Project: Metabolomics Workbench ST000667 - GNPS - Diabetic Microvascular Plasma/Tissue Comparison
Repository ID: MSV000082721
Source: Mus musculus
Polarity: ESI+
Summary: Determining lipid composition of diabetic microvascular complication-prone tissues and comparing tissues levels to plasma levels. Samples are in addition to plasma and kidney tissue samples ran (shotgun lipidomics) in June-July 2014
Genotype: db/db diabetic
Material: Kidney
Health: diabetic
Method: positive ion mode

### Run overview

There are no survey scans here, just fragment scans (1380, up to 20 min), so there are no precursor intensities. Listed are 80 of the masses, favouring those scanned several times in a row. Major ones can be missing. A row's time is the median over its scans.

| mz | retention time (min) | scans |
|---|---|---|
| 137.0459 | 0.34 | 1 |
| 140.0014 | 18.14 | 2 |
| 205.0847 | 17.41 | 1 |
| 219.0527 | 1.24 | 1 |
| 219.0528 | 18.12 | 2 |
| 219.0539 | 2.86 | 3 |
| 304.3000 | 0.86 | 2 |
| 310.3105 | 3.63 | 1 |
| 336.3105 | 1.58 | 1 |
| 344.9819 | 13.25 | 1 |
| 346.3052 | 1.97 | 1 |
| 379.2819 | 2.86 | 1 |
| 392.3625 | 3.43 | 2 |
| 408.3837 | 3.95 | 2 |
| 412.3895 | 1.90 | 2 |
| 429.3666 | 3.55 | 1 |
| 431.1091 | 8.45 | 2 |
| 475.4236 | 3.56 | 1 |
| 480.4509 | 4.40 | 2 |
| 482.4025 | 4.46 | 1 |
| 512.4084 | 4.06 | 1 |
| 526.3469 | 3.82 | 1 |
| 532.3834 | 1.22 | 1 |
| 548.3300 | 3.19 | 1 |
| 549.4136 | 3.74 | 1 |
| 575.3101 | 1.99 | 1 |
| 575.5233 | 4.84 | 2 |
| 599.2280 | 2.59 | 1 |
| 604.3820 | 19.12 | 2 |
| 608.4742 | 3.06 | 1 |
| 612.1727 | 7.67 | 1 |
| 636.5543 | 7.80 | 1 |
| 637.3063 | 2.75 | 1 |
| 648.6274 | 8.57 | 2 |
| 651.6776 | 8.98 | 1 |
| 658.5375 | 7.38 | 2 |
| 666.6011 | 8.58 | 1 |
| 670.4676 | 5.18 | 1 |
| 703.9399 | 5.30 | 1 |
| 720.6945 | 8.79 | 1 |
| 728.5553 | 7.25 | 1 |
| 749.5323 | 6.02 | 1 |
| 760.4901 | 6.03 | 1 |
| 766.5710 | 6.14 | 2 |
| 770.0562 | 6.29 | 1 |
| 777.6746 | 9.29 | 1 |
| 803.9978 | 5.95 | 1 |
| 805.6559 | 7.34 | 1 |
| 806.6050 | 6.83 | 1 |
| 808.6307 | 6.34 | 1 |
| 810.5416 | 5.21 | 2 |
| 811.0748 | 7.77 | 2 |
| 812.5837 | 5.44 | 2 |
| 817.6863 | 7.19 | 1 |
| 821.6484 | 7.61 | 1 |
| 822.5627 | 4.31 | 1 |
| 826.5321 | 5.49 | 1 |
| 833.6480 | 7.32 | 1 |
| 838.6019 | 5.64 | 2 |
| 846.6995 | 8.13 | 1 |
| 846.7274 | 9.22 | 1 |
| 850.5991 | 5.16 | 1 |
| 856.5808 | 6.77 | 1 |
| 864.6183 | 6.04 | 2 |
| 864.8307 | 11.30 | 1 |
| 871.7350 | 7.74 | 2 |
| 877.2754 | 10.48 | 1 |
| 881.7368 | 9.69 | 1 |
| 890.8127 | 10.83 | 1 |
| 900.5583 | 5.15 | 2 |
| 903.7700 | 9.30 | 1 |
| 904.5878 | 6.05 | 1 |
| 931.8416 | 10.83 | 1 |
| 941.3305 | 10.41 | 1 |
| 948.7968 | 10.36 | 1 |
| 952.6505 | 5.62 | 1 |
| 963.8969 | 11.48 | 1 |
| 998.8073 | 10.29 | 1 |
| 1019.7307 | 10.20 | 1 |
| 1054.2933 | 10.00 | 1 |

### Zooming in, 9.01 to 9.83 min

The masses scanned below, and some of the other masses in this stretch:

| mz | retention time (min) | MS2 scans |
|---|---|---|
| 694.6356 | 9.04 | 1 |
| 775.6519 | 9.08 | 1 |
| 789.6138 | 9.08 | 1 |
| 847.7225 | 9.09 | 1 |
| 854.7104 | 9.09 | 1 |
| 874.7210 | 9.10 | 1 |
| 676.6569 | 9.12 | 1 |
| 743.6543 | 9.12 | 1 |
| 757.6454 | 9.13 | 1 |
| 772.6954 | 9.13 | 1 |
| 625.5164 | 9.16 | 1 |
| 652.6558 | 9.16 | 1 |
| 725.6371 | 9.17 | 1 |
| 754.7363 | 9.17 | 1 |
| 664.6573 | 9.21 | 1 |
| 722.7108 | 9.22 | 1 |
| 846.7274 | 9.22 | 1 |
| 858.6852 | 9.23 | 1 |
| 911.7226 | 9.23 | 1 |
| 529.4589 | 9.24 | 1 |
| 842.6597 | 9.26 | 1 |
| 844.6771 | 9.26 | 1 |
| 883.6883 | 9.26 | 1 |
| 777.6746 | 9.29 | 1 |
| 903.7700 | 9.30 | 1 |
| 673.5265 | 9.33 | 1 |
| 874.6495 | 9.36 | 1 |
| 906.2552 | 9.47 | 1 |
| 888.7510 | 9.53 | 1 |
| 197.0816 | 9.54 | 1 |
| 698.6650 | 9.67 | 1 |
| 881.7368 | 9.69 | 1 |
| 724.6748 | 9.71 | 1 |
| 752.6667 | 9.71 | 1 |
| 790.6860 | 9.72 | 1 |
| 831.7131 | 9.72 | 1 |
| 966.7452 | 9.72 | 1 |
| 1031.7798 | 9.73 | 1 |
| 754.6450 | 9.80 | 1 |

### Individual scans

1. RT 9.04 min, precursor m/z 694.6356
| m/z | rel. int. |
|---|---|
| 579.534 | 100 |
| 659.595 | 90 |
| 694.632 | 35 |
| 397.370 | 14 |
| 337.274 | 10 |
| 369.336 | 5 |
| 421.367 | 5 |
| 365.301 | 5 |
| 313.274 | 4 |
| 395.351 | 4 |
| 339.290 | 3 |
Ion C43H84NO5+, likely [M+NH4]+ of C43H80O5; structure open. Likely class: Glycerolipids.
Annotated peaks: m/z 313.274 C19H37O3+; m/z 337.274 C21H37O3+; m/z 369.336 C23H45O3+; m/z 397.370 C25H49O3+; m/z 421.367 C27H49O3+; m/z 579.534 C37H71O4+; m/z 659.595 C43H79O4+; m/z 694.632 C43H84NO5+ (precursor)

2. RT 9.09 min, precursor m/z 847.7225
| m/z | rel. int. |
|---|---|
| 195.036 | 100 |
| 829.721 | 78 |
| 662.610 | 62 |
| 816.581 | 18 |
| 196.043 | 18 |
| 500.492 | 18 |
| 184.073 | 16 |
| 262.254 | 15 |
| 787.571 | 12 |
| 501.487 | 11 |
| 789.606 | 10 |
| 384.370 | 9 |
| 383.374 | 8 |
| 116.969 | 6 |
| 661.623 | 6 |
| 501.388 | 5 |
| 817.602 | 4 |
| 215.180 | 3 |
Tentatively the lipid PC O-40:1 (C48H96NO7P, [M+NH4]+).
Annotated peaks: m/z 184.073 C5H15NO4P+; m/z 262.254 C18H32N+; m/z 501.487 C31H65O4+; m/z 661.623 C40H86O4P+; m/z 829.721 C48H98N2O6P+

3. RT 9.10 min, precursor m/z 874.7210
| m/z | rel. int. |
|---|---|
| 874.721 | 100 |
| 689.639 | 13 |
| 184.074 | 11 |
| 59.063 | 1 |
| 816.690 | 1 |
Ion formula probably C50H101NO8P+. This scan alone may not settle the call.

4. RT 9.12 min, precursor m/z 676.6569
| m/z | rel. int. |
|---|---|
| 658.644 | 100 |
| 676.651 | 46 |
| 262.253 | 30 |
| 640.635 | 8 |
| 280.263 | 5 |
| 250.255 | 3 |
Ion formula probably C44H86NO3+. This scan alone may not settle the call.

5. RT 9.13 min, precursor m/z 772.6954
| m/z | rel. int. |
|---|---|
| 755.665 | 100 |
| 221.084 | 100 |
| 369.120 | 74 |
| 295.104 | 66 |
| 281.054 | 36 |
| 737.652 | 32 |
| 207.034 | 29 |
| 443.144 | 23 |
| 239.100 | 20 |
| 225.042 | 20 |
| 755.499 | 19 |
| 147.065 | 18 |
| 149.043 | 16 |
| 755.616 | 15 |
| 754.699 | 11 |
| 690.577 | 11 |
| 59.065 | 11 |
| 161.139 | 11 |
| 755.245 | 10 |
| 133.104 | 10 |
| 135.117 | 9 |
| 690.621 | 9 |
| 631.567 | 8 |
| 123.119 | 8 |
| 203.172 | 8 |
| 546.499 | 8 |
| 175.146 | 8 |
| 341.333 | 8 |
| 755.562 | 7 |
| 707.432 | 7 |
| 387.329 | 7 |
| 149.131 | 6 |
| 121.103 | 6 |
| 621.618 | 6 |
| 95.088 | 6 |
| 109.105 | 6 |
Ion formula probably C53H90NO2+.

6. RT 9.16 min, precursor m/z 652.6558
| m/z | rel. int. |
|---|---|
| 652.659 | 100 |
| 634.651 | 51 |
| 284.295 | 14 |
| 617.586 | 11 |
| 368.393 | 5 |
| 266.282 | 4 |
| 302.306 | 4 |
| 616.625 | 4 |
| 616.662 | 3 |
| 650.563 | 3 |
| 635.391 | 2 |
Tentatively the lipid Cer 42:0;O2 (C42H85NO3, [M+H]+).
Annotated peaks: m/z 284.295 C18H38NO+; m/z 302.306 C18H40NO2+; m/z 368.393 C24H50NO+; m/z 634.651 C42H84NO2+; m/z 652.659 C42H86NO3+ (precursor)

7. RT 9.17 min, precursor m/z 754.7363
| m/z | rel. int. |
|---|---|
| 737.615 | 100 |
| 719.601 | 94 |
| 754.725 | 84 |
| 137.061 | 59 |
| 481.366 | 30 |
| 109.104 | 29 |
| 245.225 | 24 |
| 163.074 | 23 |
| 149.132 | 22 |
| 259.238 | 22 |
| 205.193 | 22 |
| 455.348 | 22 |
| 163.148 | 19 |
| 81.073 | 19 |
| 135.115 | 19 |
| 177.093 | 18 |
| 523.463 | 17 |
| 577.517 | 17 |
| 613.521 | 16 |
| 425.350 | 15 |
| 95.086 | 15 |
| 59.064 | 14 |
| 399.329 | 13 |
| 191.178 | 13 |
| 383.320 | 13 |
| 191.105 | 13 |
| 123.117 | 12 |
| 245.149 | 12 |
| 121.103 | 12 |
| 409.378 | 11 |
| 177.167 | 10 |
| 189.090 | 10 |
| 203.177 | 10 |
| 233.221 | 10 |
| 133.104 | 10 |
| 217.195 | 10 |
Low-mass fragments fit 123.117 C9H15+, 121.103 C9H13+, 95.086 C7H11+. Formula: undetermined. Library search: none.

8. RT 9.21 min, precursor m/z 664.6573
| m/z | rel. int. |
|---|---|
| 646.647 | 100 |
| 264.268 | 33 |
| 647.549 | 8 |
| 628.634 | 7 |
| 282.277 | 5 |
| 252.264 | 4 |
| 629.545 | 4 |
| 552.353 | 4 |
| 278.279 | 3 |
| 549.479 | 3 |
Cer 18:1;O2/25:0, C43H85NO3, [M+H]+; ceramide by its class-specific fragments.
Annotated peaks: m/z 264.268 C18H34N+; m/z 646.647 C43H84NO2+

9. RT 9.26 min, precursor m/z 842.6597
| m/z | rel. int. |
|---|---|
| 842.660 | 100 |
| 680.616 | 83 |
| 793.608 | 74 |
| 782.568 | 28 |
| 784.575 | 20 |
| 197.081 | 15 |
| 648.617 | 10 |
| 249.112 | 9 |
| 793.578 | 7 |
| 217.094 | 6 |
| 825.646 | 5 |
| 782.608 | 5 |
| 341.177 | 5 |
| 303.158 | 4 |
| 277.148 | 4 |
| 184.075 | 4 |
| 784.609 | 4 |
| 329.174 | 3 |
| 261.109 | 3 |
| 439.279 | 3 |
Ion formula probably C48H93NO8P+.
Annotated peaks: m/z 197.081 C10H13O4+; m/z 249.112 C14H17O4+; m/z 341.177 C21H25O4+; m/z 680.616 C42H83NO3P+; m/z 782.608 C45H85NO7P+; m/z 793.608 C47H86O7P+; m/z 825.646 C48H90O8P+; m/z 842.660 C48H93NO8P+ (precursor)

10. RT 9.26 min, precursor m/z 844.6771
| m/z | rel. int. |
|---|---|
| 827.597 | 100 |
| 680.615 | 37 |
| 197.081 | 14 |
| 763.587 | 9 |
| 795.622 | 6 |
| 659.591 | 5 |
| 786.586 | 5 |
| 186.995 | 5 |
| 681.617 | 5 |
Ion formula probably C48H95NO8P+. This scan alone may not settle the call.

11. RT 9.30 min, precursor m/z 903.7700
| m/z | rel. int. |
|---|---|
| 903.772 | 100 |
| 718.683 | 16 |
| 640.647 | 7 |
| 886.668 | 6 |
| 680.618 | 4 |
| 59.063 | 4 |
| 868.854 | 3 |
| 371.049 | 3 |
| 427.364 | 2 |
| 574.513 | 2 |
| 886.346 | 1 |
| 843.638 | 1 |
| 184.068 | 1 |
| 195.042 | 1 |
Ion formula probably C55H103N2O7+. This ion alone may not settle the call.
Annotated peaks: m/z 680.618 C42H82NO5+; m/z 903.772 C55H103N2O7+ (precursor)

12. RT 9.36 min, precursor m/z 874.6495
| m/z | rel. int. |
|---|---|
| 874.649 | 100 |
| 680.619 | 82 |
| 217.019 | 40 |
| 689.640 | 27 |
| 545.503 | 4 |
phosphatidylserine; PS 42:1; C48H92NO10P; [M+H]+. Sum composition; the individual chains are not resolved.
Annotated peaks: m/z 680.619 C42H82NO5+; m/z 874.649 C48H93NO10P+ (precursor)

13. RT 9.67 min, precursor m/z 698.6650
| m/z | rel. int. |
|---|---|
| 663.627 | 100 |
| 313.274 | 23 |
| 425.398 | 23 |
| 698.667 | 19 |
Fragments are those of a diacylglycerol. Mass fits DG 16:0_24:0, C43H84O5, as [M+NH4]+.
Annotated peaks: m/z 313.274 C19H37O3+; m/z 425.398 C27H53O3+; m/z 663.627 C43H83O4+; m/z 698.667 C43H88NO5+ (precursor)

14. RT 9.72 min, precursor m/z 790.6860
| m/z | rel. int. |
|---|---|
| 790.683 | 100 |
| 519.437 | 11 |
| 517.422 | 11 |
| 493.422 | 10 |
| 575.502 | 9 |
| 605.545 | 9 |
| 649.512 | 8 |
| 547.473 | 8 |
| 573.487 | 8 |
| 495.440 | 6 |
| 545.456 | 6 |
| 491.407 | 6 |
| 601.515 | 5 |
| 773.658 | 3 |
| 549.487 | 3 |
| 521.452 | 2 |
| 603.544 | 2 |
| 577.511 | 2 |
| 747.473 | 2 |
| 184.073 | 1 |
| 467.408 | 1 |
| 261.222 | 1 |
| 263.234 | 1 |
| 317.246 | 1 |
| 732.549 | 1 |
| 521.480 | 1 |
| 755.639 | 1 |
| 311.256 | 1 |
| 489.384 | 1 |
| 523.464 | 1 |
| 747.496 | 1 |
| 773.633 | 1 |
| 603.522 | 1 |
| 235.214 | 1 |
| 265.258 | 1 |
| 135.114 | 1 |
Level 4: C49H92NO6+.
Annotated peaks: m/z 261.222 C18H29O+; m/z 317.246 C21H33O2+; m/z 467.408 C29H55O4+; m/z 491.407 C31H55O4+; m/z 495.440 C31H59O4+; m/z 545.456 C35H61O4+; m/z 547.473 C35H63O4+; m/z 549.487 C35H65O4+; m/z 573.487 C37H65O4+; m/z 575.502 C37H67O4+; m/z 577.511 C36H67NO4+•

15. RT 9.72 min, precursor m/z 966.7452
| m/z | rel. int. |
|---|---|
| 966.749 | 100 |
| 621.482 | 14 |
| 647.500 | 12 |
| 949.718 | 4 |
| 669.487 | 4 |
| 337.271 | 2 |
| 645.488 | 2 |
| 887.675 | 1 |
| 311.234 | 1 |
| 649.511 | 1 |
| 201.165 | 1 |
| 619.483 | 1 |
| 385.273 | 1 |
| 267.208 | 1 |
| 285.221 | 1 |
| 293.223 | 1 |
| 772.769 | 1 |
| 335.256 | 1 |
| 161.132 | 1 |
Ion formula C63H100NO6+; adduct and structure open. Likely class: Glycerolipids.
Annotated peaks: m/z 201.165 C15H21+; m/z 285.221 C20H29O+; m/z 385.273 C25H37O3+; m/z 621.482 C40H63NO4+•; m/z 645.488 C43H65O4+; m/z 669.487 C45H65O4+; m/z 966.749 C63H100NO6+ (precursor)

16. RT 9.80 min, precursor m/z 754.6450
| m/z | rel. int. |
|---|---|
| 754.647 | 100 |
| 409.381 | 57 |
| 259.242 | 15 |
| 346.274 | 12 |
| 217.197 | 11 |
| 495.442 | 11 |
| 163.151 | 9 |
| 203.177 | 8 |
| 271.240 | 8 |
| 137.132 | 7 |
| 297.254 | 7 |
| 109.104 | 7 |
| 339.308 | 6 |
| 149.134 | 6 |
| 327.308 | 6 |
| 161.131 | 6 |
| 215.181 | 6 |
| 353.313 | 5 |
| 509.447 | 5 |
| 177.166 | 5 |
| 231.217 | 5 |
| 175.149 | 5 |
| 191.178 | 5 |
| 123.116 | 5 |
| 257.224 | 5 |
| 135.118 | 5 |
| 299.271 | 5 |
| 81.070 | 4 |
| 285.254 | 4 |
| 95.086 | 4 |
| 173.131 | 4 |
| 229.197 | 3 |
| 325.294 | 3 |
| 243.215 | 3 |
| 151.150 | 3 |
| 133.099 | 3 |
Ion formula probably C52H84NO2+.
Annotated peaks: m/z 81.070 C6H9+; m/z 95.086 C7H11+; m/z 135.118 C10H15+; m/z 137.132 C10H17+; m/z 149.134 C11H17+; m/z 175.149 C13H19+; m/z 215.181 C16H23+; m/z 217.197 C16H25+; m/z 229.197 C17H25+; m/z 259.242 C19H31+; m/z 327.308 C24H39+; m/z 339.308 C25H39+; m/z 346.274 C22H36NO2+; m/z 409.381 C30H49+; m/z 495.442 C34H57NO+•; m/z 754.647 C52H84NO2+ (precursor)

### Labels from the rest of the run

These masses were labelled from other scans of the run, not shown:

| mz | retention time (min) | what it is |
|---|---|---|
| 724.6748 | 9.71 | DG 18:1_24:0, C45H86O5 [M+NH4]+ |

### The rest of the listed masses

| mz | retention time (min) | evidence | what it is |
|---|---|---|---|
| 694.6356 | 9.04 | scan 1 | probably C43H80O5 [M+NH4]+ |
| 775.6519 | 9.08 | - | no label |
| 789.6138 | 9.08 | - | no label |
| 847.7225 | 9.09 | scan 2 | tentatively PC O-40:1, C48H96NO7P [M+NH4]+ |
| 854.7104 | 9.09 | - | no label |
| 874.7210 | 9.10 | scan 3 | tentatively C50H101NO8P+ |
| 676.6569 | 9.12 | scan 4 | tentatively C44H86NO3+ |
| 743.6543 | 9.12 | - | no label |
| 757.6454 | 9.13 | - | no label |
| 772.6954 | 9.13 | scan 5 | tentatively C53H90NO2+ |
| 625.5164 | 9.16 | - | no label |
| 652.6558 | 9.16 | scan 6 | tentatively Cer 42:0;O2, C42H85NO3 [M+H]+ |
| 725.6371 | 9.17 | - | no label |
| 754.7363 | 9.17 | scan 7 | no label |
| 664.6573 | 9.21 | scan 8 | Cer 18:1;O2/25:0, C43H85NO3 [M+H]+ |
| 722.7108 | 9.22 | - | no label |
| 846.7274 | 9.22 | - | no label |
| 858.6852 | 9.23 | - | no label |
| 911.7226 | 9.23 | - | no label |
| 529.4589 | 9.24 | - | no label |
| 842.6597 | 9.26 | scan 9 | tentatively C48H93NO8P+ |
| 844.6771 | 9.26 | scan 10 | tentatively C48H95NO8P+ |
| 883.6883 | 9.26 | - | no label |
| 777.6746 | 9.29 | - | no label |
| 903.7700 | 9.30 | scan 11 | tentatively C55H103N2O7+ |
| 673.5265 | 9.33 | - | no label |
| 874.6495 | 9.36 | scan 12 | PS 42:1, C48H92NO10P [M+H]+ |
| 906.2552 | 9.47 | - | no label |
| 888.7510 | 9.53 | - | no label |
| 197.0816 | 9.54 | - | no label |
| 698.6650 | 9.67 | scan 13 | DG 16:0_24:0, C43H84O5 [M+NH4]+ |
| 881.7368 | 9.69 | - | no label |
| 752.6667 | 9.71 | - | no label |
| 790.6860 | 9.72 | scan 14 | C49H92NO6+ |
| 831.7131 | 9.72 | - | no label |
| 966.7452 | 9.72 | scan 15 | C63H100NO6+ |
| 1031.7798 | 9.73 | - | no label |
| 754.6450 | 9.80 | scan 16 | tentatively C52H84NO2+ |